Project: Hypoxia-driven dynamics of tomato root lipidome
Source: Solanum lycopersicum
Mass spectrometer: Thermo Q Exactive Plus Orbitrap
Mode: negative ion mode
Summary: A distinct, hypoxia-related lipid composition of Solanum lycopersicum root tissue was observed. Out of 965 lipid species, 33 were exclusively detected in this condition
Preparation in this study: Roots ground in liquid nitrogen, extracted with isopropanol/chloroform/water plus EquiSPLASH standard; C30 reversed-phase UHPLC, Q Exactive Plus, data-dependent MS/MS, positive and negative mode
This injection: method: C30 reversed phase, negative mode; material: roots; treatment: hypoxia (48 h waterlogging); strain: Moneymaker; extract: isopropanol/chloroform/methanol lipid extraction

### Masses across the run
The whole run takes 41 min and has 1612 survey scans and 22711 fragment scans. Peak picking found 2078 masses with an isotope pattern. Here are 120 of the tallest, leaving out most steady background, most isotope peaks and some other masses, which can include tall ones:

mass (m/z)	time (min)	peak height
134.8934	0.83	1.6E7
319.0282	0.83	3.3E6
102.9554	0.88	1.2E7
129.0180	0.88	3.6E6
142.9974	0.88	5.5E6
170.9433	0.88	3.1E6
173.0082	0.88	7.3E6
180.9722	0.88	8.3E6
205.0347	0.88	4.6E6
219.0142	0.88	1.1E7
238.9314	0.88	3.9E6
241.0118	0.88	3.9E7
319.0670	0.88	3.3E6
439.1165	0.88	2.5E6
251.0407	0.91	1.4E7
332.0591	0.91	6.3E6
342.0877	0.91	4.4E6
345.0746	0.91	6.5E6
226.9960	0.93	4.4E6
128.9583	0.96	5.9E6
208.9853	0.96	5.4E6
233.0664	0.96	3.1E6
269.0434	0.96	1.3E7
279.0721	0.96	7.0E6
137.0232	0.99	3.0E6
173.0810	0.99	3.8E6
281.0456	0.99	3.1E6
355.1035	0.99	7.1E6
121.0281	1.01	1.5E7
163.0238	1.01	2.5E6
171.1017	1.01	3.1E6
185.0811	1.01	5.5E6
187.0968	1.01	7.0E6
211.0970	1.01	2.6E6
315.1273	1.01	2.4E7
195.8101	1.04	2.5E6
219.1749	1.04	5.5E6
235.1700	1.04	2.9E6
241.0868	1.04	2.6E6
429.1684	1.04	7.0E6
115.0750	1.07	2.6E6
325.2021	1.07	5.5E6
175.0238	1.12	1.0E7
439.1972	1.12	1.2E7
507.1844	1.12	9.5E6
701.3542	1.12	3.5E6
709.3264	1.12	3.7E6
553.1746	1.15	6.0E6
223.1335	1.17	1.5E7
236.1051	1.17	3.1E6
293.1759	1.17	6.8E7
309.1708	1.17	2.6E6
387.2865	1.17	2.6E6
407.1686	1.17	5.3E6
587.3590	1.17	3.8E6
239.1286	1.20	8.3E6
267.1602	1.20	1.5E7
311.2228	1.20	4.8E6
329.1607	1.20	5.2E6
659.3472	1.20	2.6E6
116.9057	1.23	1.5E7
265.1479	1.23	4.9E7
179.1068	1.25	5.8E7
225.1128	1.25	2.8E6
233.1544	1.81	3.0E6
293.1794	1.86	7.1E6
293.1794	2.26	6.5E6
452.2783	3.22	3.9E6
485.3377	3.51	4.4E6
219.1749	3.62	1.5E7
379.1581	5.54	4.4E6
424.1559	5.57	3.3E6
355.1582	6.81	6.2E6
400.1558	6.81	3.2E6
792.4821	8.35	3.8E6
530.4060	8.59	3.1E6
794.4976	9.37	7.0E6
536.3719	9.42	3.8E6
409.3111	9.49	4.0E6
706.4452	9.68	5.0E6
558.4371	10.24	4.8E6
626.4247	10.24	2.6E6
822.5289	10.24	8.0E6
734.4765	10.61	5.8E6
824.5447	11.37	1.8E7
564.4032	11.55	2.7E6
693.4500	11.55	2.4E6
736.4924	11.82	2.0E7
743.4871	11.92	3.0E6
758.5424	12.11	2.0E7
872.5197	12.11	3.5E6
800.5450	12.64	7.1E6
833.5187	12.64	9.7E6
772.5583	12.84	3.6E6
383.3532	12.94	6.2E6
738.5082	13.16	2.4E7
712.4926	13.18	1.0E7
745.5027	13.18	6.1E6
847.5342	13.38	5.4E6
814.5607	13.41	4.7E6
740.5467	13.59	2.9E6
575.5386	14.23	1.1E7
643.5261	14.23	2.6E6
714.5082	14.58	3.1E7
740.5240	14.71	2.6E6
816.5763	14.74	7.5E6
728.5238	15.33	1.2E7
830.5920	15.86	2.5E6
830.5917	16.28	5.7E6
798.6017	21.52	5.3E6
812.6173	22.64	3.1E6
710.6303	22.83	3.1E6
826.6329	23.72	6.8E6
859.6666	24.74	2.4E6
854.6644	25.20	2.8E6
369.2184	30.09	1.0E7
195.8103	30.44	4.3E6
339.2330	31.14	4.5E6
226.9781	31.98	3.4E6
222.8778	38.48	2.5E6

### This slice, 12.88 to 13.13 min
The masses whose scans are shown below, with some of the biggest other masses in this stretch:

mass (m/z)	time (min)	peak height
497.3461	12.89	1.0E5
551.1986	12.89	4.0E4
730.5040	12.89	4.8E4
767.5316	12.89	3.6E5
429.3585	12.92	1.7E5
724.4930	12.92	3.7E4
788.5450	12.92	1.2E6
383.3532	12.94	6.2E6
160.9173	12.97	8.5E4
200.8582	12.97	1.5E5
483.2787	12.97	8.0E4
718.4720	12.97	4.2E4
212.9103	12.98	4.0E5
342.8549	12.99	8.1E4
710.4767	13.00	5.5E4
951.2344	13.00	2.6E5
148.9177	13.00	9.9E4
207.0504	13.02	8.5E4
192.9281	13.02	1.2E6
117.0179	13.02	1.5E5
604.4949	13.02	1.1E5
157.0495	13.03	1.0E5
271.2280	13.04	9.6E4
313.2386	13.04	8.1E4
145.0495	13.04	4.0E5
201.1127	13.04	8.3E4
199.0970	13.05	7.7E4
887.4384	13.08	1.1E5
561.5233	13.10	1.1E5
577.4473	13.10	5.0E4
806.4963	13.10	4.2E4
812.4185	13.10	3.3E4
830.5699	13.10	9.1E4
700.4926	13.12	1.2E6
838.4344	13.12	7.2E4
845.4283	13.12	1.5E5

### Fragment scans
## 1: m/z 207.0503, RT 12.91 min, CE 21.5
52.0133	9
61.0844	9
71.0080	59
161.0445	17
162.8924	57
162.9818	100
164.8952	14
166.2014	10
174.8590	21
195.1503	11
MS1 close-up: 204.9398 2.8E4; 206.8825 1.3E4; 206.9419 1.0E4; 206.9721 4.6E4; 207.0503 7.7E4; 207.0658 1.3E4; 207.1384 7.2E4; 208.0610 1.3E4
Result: Likely inorganic or metal-containing ion. The spectrum may be mixed.

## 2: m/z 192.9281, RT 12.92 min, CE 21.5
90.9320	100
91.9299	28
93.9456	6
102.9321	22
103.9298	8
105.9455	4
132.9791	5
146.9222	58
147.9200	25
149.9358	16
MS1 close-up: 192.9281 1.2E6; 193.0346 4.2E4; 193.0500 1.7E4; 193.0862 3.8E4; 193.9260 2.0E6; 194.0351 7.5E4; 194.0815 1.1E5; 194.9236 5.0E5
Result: Likely inorganic or metal-containing ion.

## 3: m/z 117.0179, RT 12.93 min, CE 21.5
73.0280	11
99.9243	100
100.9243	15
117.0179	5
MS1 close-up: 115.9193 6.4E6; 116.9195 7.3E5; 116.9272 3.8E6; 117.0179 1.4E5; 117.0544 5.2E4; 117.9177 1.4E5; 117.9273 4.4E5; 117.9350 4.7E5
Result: Likely inorganic or metal-containing ion. The spectrum may be mixed.

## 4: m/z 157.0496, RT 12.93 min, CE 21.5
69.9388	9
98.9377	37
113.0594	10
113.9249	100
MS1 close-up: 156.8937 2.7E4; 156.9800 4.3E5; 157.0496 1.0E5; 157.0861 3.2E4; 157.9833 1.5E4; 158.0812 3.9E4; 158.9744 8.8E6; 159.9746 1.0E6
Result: Likely inorganic or metal-containing ion. The spectrum may be mixed.

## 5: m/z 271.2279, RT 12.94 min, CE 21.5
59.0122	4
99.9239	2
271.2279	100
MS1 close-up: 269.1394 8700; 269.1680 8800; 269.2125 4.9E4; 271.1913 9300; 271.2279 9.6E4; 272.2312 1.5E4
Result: Best ion formula, uncertain: C16H31O3-.

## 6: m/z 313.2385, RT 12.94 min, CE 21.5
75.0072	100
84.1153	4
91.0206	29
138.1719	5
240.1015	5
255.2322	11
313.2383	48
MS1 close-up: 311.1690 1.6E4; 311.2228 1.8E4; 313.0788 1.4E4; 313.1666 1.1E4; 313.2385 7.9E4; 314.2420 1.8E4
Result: Ion C18H33O4-, likely [M-H]- of C18H34O4; structure open. Much of the strong signal is not assigned to this ion.

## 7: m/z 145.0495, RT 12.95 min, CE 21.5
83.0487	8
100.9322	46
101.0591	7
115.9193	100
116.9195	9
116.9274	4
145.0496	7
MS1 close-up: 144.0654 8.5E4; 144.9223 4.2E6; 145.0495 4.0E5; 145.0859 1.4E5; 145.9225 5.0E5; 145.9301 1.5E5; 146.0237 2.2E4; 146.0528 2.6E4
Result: Likely inorganic or metal-containing ion. The spectrum may be mixed.

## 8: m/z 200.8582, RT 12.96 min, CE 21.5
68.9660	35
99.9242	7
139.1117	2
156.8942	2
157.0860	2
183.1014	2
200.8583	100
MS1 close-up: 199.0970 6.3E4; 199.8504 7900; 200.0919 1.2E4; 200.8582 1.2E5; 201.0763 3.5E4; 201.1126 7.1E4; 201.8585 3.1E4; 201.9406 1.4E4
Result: Likely inorganic or metal-containing ion. This scan alone may not settle the call.

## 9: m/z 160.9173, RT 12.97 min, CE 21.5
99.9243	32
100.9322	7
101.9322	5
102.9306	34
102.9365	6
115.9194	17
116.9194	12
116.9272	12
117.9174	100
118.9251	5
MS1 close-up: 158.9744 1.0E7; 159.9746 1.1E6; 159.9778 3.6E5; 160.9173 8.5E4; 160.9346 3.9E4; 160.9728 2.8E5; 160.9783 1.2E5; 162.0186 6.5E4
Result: Likely inorganic or metal-containing ion. The spectrum may be mixed.

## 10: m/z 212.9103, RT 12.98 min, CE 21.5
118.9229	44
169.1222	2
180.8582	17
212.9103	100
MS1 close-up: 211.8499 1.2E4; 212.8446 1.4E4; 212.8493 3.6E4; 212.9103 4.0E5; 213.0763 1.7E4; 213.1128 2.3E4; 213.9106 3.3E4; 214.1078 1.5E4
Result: Likely inorganic or metal-containing ion.

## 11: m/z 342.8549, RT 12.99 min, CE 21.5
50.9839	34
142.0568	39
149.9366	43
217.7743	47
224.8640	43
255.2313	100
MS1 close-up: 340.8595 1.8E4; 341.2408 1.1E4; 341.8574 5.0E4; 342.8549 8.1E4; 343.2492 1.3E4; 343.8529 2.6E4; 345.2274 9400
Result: Likely inorganic or metal-containing ion.

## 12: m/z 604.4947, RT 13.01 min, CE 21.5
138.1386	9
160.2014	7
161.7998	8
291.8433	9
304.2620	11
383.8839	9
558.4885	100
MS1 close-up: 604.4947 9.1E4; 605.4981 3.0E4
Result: Best ion formula, uncertain: C37H66NO5-.
Peaks: 558.4885 = C36H64NO3- (loss of CH2O2)

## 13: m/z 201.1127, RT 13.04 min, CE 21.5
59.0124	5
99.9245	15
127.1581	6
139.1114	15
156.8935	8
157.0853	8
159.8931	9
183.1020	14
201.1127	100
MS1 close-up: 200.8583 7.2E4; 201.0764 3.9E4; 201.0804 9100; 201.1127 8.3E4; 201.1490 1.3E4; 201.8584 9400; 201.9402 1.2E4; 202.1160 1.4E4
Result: Best ion formula, uncertain: C10H17O4-. This scan alone may not settle the call. The spectrum may be mixed.

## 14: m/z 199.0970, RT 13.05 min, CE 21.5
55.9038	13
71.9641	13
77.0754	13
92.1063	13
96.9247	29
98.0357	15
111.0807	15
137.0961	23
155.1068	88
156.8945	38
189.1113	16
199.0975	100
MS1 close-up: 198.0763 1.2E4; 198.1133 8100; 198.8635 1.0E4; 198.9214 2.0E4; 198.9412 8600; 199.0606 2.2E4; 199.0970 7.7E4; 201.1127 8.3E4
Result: Neutral losses: CO2 to 155.1068. Formula: undetermined. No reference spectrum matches.

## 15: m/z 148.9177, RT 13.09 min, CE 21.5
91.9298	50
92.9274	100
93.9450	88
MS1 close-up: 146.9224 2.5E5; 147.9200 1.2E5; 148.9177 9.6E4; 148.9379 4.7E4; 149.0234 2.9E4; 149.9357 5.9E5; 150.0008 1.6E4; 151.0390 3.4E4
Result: Likely inorganic or metal-containing ion. This scan alone may not settle the call.

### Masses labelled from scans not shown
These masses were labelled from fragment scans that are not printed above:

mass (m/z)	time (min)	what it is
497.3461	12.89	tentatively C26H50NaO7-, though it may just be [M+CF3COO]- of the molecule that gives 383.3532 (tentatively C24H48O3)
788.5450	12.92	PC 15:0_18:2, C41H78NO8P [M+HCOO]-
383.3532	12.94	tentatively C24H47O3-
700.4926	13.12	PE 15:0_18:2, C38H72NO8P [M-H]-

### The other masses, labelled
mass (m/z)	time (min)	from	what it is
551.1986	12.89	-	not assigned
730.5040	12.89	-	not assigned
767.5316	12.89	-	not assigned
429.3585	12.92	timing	probably [M+HCOO]- of the molecule that gives 383.3532 (tentatively C24H48O3)
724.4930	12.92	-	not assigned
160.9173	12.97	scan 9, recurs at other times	probably an inorganic or metal-containing ion (perhaps background, or a peak's tail)
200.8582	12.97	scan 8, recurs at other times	probably an inorganic or metal-containing ion (perhaps background, or a peak's tail)
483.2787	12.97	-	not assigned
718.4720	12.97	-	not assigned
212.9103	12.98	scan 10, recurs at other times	probably an inorganic or metal-containing ion (perhaps background, or a peak's tail)
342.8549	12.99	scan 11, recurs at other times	probably an inorganic or metal-containing ion (perhaps background, or a peak's tail)
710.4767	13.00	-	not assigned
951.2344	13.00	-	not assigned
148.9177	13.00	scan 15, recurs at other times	probably an inorganic or metal-containing ion (perhaps background, or a peak's tail)
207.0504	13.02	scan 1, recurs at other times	probably an inorganic or metal-containing ion (perhaps background, or a peak's tail)
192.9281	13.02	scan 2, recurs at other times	probably an inorganic or metal-containing ion (perhaps background, or a peak's tail)
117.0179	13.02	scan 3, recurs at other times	probably an inorganic or metal-containing ion (perhaps background, or a peak's tail)
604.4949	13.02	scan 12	tentatively C37H66NO5-
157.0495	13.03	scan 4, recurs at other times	probably an inorganic or metal-containing ion (perhaps background, or a peak's tail)
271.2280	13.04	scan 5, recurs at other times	tentatively C16H31O3- (perhaps background, or a peak's tail)
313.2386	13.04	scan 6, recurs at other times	probably C18H34O4 [M-H]- (the spectrum may be mixed) (perhaps background, or a peak's tail)
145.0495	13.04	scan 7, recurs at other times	probably an inorganic or metal-containing ion (perhaps background, or a peak's tail)
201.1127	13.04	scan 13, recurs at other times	tentatively C10H17O4- (the spectrum may be mixed) (perhaps background, or a peak's tail)
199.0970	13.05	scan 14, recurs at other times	not assigned (perhaps background, or a peak's tail)
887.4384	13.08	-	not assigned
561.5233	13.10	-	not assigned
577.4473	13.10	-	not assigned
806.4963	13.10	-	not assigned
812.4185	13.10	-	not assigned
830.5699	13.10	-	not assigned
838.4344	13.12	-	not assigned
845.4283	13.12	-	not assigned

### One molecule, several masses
- At 12.94 min, 2 masses probably come from one molecule, C24H48O3: 383.3532 [M-H]- and 429.3585 [M+HCOO]-.